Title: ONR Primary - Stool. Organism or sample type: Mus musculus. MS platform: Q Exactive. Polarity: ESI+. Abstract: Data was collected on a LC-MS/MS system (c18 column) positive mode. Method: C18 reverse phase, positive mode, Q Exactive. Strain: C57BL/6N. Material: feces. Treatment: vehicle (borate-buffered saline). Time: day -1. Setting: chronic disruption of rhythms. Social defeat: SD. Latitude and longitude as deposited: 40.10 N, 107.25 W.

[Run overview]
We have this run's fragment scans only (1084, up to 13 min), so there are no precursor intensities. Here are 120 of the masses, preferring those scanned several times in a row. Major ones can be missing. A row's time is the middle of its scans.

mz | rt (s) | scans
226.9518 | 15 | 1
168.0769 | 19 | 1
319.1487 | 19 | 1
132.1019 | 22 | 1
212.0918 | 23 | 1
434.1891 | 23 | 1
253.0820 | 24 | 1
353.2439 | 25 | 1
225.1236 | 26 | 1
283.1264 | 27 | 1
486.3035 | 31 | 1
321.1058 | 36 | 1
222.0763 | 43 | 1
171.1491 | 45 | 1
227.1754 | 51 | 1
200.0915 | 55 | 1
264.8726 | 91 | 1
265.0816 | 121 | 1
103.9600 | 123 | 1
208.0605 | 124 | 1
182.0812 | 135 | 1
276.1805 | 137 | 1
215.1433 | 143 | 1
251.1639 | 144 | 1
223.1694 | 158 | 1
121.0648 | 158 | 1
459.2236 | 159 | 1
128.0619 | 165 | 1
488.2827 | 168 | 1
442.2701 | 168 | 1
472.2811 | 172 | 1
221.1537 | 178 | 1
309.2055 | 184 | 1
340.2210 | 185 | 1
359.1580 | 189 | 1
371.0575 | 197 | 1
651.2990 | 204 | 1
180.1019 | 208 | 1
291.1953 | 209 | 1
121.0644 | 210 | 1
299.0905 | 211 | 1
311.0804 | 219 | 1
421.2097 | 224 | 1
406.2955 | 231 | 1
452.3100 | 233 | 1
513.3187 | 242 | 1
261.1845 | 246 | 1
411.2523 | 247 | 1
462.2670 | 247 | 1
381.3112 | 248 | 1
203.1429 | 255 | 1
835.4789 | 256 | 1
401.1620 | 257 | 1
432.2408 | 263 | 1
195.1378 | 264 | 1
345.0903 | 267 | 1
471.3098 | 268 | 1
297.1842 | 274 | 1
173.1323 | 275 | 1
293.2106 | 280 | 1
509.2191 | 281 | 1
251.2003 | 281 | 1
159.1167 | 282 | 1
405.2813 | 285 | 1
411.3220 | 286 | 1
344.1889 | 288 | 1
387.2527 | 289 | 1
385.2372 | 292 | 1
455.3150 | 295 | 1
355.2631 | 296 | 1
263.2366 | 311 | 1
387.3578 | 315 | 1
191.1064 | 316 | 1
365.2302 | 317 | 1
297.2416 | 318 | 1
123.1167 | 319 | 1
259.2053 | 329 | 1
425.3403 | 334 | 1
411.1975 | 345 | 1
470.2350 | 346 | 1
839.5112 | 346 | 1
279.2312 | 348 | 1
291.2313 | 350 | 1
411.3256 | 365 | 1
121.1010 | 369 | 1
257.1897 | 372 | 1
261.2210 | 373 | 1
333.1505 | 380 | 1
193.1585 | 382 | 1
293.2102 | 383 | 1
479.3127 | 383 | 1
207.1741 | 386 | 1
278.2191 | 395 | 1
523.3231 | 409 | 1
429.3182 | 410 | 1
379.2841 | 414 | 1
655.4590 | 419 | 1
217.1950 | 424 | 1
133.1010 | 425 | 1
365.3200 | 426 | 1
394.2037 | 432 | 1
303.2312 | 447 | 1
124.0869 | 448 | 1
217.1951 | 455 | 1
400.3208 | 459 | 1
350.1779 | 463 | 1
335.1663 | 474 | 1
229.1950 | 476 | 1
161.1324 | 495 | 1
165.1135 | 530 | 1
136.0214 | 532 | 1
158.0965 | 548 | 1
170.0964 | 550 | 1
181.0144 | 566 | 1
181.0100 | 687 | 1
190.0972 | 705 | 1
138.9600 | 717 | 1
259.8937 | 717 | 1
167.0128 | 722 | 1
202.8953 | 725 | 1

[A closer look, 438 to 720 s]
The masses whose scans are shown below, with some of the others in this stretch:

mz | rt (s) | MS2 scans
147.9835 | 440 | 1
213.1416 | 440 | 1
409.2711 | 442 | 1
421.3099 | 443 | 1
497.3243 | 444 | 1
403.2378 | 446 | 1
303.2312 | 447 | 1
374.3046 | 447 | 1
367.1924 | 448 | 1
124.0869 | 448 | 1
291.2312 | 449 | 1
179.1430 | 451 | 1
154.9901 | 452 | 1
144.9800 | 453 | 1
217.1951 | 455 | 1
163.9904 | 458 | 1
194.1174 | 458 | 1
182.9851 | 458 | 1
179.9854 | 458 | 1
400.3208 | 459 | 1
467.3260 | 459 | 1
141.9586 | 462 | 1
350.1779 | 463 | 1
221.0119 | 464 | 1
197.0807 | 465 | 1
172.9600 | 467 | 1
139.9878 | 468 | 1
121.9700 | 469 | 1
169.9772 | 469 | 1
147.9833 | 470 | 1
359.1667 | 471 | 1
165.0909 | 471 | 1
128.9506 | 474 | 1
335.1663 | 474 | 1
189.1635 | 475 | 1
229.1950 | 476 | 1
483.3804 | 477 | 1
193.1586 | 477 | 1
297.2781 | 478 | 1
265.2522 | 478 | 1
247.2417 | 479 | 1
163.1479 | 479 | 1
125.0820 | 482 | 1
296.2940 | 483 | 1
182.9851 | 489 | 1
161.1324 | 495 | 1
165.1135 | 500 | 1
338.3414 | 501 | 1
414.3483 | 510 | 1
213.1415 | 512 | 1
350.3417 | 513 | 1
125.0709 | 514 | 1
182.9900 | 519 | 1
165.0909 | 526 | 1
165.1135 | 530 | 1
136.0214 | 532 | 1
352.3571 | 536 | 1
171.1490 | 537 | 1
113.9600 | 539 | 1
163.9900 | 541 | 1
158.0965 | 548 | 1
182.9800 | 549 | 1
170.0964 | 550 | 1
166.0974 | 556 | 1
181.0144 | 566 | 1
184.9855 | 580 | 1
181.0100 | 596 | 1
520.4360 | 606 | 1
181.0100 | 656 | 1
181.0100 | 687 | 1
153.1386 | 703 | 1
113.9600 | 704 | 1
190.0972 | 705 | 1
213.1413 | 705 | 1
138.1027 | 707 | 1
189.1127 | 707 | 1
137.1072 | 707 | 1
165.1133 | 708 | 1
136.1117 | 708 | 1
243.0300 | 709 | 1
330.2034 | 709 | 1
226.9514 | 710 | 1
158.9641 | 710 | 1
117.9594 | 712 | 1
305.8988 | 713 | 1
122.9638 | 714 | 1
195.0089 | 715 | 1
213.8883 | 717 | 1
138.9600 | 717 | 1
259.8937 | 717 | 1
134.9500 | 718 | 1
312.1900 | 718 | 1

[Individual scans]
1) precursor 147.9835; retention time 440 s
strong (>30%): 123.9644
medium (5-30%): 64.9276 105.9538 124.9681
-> Likely inorganic or metal-containing ion.

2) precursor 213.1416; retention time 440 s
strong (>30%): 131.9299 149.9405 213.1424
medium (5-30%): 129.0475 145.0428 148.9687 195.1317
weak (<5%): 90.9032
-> Likely inorganic or metal-containing ion. This scan alone may not settle the call.

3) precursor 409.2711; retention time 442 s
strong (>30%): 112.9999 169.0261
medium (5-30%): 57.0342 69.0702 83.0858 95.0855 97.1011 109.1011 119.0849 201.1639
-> C20H42O6P+; most likely C20H41O6P as [M+H]+. No structure assigned.
Fragment ions: 201.1639 = C15H21+; 169.0261 = C4H10O5P+; 119.0849 = C9H11+; 112.9999 = CH6O4P+; 109.1011 = C8H13+; 97.1011 = C7H13+; 95.0855 = C7H11+; 83.0858 = C6H11+; 69.0702 = C5H9+; 57.0342 = C3H5O+
Possible structures for C20H41O6P [M+H]+ (probability): CCCCCCCCCCCCCCCC1OCC(COP(=O)(O)OC)O1 (in silico), p=0.19; not listed, p=0.81

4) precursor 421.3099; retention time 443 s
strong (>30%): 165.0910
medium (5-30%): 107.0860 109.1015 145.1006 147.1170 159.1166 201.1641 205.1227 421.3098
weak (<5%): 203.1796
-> Ion formula probably C29H41O2+.
Fragment ions: 421.3098 = precursor; 205.1227 = C13H17O2+; 203.1796 = C15H23+; 201.1641 = C15H21+; 165.0910 = C10H13O2+; 159.1166 = C12H15+; 147.1170 = C11H15+; 145.1006 = C11H13+; 109.1015 = C8H13+; 107.0860 = C8H11+
Possible structures (probability): CC(C)=CCCC(C)=CC=CC(C)=CC=CC1(C)CCc2c(C)c(O)c(C)c(C)c2O1 as [M+H]+, p=0.19; COc1cc(C)c(OC)c(CC=C(C)CC(O)C=C(C)CCC=C(C)C(O)CC=C(C)C)c1 as [M+H-2H2O]+ (in silico), p=0.05; CC(=CCCC(C)=CCCC1(C)CCc2c(C)c(O)c(C)c(C)c2O1)CCC=C(CO)CO as [M+H-2H2O]+, p=0.03; not listed, p=0.73

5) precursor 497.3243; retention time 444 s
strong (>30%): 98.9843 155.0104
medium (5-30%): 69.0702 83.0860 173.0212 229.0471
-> Lipid LPG O-18:1 (C24H49O8P, [M+H]+); chains and positions are not fixed.
Fragment ions: 229.0471 = C6H14O7P+; 173.0212 = C3H10O6P+; 155.0104 = C3H8O5P+; 98.9843 = H4O4P+; 83.0860 = C6H11+; 69.0702 = C5H9+

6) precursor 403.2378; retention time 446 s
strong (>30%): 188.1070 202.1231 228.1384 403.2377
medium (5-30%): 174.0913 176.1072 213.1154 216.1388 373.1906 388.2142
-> Ion formula probably C26H31N2O2+.
Fragment ions: 403.2377 = precursor; 388.2142 = C25H28N2O2+•; 373.1906 = C24H25N2O2+ loss of C2H6; 228.1384 = C15H18NO+; 216.1388 = C14H18NO+; 213.1154 = C14H15NO+•; 202.1231 = C13H16NO+; 188.1070 = C12H14NO+; 176.1072 = C11H14NO+; 174.0913 = C11H12NO+

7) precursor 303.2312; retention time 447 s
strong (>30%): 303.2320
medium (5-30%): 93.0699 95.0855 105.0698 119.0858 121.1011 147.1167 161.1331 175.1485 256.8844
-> Ion formula C20H31O2+; adduct and structure open.
Fragment ions: 303.2320 = precursor; 175.1485 = C13H19+; 161.1331 = C12H17+; 147.1167 = C11H15+; 121.1011 = C9H13+; 119.0858 = C9H11+; 105.0698 = C8H9+; 95.0855 = C7H11+; 93.0699 = C7H9+

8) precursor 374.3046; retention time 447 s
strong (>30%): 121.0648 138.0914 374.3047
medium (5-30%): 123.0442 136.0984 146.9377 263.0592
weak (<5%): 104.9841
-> C24H40NO2+; most likely C24H39NO2 as [M+H]+. No structure assigned.
Fragment ions: 374.3047 = precursor; 138.0914 = C8H12NO+; 123.0442 = C7H7O2+; 121.0648 = C8H9O+

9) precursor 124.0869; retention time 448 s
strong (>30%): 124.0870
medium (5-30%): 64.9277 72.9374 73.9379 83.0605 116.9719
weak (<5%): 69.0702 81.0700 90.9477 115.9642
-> Ion formula C6H10N3+; adduct and structure open.

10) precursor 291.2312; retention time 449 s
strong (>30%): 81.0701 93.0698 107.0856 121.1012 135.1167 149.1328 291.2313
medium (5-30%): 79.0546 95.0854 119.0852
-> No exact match. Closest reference: FA 18:3;O ([M+H-H2O]+ 277.2162), shifted by +14.0157 (+CH2). (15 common, 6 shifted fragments) Ion formula C19H31O2+. Reads as one more CH2 (methylated form or homolog). The link is tentative.
Fragment ions: 291.2313 = precursor; 149.1328 = C11H17+; 135.1167 = C10H15+; 121.1012 = C9H13+; 119.0852 = C9H11+; 107.0856 = C8H11+; 95.0854 = C7H11+; 93.0698 = C7H9+; 81.0701 = C6H9+; 79.0546 = C6H7+

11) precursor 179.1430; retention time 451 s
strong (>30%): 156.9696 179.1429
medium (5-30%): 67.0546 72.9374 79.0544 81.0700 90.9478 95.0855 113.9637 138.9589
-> Ion formula C12H19O+; adduct and structure open.

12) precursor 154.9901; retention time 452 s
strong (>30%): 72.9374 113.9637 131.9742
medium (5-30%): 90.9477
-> Likely inorganic or metal-containing ion.

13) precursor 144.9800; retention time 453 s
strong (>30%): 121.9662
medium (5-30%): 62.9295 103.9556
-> Likely inorganic or metal-containing ion. This scan alone may not settle the call.

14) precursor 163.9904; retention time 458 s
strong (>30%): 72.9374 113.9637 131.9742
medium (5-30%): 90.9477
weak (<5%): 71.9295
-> Likely inorganic or metal-containing ion.

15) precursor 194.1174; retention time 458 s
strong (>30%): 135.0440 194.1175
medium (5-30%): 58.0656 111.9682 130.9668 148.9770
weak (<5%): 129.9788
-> Ion formula C11H16NO2+; adduct and structure open. This scan alone may not settle the call.
Fragment ions: 194.1175 = precursor; 135.0440 = C8H7O2+ loss of C3H9N; 58.0656 = C3H8N+
Possible structures for C11H16NO2 [M]+ (probability): (4-carboxyphenyl)methyl-trimethylazanium, C[N+](C)(C)Cc1ccc(C(=O)O)cc1, p=0.47; not listed, p=0.53

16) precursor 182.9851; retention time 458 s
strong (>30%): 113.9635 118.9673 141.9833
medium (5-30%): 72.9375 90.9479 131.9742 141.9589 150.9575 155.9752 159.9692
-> Likely inorganic or metal-containing ion.

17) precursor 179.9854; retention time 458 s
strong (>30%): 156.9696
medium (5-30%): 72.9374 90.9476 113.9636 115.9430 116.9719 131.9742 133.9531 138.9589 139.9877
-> Likely iron adduct ion: FeC5H6N3O+.

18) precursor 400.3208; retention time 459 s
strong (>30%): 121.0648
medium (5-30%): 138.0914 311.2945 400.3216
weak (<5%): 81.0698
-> C26H42NO2+; most likely C26H41NO2 as [M+H]+. No structure assigned. Likely class: Phenols.
Fragment ions: 400.3216 = precursor; 311.2945 = C20H39O2+ loss of C6H3N; 138.0914 = C8H12NO+; 121.0648 = C8H9O+; 81.0698 = C6H9+

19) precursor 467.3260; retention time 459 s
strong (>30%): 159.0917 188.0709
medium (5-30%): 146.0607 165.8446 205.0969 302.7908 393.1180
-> Tentatively the lipid FA 18:2 amide of tryptophan (C29H42N2O3, [M+H]+).
Fragment ions: 205.0969 = C11H13N2O2+; 188.0709 = C11H10NO2+; 159.0917 = C10H11N2+; 146.0607 = C9H8NO+

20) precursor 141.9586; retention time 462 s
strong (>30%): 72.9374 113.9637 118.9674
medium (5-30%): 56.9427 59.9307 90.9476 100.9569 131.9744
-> Likely inorganic or metal-containing ion.

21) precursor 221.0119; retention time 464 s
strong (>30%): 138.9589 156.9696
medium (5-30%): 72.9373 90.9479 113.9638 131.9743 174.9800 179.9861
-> Likely inorganic or metal-containing ion.

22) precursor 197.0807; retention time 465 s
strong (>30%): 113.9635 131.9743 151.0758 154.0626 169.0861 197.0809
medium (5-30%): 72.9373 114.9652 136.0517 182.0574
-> C10H13O4+; most likely C10H12O4 as [M+H]+. No structure assigned.
Fragment ions: 197.0809 = precursor; 182.0574 = C9H10O4+•; 169.0861 = C9H13O3+ loss of CO; 154.0626 = C8H10O3+•; 151.0758 = C9H11O2+ loss of CH2O2; 136.0517 = C8H8O2+•

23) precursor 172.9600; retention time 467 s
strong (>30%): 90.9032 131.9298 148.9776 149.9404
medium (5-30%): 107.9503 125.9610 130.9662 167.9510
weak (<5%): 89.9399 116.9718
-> Likely inorganic or metal-containing ion.

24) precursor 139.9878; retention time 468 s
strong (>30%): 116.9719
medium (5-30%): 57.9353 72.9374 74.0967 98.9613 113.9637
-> Likely inorganic or metal-containing ion.

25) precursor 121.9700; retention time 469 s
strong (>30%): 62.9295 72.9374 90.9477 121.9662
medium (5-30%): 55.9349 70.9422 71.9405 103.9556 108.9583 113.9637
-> Likely inorganic or metal-containing ion.

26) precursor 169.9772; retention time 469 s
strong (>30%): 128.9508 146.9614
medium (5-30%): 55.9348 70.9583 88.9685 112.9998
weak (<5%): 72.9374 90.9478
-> Likely inorganic or metal-containing ion.

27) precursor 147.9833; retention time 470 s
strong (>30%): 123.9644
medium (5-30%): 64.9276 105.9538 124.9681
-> Likely inorganic or metal-containing ion.

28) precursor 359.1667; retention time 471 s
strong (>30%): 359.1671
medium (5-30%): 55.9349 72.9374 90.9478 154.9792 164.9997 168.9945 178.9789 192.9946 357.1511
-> Likely iron adduct ion: FeC17H34NOCl+.

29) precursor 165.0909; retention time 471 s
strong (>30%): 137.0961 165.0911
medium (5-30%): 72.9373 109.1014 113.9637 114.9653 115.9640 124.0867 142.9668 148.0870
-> Ion formula C10H13O2+; adduct and structure open.

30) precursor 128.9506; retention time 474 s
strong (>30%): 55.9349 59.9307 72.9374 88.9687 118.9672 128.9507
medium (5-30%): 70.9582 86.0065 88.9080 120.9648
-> Likely inorganic or metal-containing ion.

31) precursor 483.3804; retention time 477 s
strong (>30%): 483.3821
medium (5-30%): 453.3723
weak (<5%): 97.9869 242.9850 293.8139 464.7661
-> Ion formula probably C30H52NaO3+.
Fragment ions: 483.3821 = precursor; 453.3723 = C29H50NaO2+ loss of CH2O
Possible structures for C30H52O3 [M+Na]+ (probability): Protopanaxadiol, CC(C)=CCCC(C)(O)C1CCC2(C)C1C(O)CC1C3(C)CCC(O)C(C)(C)C3CCC12C, p=0.34; Panaxadiol, CC1(C)CCCC(C)(C2CCC3(C)C2C(O)CC2C4(C)CCC(O)C(C)(C)C4CCC23C)O1, p=0.04; not listed, p=0.62

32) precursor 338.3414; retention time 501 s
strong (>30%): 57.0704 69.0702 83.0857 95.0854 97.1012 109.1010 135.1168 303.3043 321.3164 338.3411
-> C22H43NO, seen as [M+H]+: FA 22:1 amide.
Fragment ions: 338.3411 = precursor; 321.3164 = C22H41O+ loss of NH3; 303.3043 = C22H39+ loss of H2O + NH3; 135.1168 = C10H15+; 109.1010 = C8H13+; 97.1012 = C7H13+; 95.0854 = C7H11+; 83.0857 = C6H11+; 69.0702 = C5H9+; 57.0704 = C4H9+

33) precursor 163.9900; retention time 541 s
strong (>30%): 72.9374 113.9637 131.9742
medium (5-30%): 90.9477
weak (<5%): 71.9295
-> Likely inorganic or metal-containing ion.

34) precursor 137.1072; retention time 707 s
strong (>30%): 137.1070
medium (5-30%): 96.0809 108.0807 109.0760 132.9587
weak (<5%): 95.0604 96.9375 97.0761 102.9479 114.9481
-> Ion formula C8H13N2+; adduct and structure open.
Fragment ions: 137.1070 = precursor; 109.0760 = C6H9N2+ loss of C2H4; 108.0807 = C7H10N+ loss of CH3N; 97.0761 = C5H9N2+ loss of C3H4; 96.0809 = C6H10N+ loss of C2H3N; 95.0604 = C5H7N2+ loss of C3H6

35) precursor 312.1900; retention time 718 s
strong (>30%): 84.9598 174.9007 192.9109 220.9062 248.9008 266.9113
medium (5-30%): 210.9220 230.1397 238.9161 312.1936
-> Unknown.

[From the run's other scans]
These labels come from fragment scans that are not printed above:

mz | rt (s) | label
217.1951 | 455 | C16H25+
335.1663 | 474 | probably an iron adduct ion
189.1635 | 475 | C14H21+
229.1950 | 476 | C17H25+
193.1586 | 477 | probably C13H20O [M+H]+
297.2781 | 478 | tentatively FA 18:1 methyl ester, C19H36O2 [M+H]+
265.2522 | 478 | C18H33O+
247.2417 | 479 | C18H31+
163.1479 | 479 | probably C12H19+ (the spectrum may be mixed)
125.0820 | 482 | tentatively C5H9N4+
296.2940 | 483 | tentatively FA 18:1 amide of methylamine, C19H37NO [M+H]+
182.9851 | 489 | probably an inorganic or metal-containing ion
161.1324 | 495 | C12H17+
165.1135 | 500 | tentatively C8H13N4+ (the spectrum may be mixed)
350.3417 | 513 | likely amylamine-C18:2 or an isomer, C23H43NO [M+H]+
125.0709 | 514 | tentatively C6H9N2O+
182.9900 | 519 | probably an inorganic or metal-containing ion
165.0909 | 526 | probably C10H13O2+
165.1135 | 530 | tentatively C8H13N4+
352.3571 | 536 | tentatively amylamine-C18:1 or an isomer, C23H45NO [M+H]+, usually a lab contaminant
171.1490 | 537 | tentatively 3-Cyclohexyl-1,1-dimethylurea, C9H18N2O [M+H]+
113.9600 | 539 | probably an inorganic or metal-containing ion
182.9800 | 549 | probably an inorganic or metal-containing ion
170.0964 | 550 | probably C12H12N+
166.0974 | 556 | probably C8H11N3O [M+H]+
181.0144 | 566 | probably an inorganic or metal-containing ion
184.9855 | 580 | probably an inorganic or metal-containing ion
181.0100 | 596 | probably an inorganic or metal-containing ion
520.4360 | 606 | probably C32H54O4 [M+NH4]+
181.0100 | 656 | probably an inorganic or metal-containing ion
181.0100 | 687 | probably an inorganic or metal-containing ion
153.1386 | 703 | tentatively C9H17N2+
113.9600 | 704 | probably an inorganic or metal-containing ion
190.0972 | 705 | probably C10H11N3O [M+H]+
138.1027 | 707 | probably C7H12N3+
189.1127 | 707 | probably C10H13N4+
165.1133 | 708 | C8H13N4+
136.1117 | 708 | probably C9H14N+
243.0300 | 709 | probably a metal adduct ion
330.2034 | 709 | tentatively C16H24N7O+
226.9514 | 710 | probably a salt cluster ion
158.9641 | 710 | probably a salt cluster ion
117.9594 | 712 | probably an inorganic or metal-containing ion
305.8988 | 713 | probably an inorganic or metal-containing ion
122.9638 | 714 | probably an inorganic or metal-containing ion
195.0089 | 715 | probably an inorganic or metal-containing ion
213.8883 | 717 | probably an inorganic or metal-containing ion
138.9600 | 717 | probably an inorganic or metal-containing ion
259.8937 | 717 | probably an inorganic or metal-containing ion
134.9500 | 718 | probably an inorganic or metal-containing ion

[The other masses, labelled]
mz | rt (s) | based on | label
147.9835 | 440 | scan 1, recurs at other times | probably an inorganic or metal-containing ion (perhaps background, or a peak's tail)
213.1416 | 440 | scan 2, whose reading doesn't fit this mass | unknown
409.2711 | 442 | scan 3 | probably C20H41O6P [M+H]+
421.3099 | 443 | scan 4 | tentatively C29H41O2+
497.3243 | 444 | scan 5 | LPG O-18:1, C24H49O8P [M+H]+
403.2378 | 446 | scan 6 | tentatively C26H31N2O2+
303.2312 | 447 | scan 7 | C20H31O2+
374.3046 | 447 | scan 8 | probably C24H39NO2 [M+H]+
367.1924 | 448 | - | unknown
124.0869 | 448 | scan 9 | probably C6H10N3+
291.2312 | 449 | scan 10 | C19H31O2+
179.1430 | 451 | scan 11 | probably C12H19O+
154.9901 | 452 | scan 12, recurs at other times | probably an inorganic or metal-containing ion (perhaps background, or a peak's tail)
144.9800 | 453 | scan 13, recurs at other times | probably an inorganic or metal-containing ion (perhaps background, or a peak's tail)
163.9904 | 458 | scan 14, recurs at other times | probably an inorganic or metal-containing ion (perhaps background, or a peak's tail)
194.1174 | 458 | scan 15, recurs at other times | probably C11H16NO2+ (perhaps background, or a peak's tail)
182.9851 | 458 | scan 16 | probably an inorganic or metal-containing ion
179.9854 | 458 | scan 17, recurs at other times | probably an iron adduct ion (perhaps background, or a peak's tail)
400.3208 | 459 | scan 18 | probably C26H41NO2 [M+H]+
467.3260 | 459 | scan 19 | tentatively FA 18:2 amide of tryptophan, C29H42N2O3 [M+H]+
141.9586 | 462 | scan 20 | probably an inorganic or metal-containing ion
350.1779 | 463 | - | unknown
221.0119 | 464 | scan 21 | probably an inorganic or metal-containing ion
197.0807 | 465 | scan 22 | probably C10H12O4 [M+H]+
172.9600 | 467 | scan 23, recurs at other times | probably an inorganic or metal-containing ion (perhaps background, or a peak's tail)
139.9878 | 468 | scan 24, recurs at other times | probably an inorganic or metal-containing ion (perhaps background, or a peak's tail)
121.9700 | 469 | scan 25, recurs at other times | probably an inorganic or metal-containing ion (perhaps background, or a peak's tail)
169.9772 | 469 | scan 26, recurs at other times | probably an inorganic or metal-containing ion (perhaps background, or a peak's tail)
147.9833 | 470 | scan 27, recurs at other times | probably an inorganic or metal-containing ion (perhaps background, or a peak's tail)
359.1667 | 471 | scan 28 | probably an iron adduct ion
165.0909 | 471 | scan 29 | probably C10H13O2+
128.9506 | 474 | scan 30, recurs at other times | probably an inorganic or metal-containing ion (perhaps background, or a peak's tail)
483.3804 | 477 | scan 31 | tentatively C30H52NaO3+
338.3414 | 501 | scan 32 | putatively FA 22:1 amide, C22H43NO [M+H]+, usually a lab contaminant
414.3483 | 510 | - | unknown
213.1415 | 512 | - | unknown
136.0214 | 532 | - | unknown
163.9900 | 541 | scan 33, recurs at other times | probably an inorganic or metal-containing ion (perhaps background, or a peak's tail)
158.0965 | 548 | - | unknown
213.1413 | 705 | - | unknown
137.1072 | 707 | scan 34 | C8H13N2+
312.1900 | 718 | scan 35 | unknown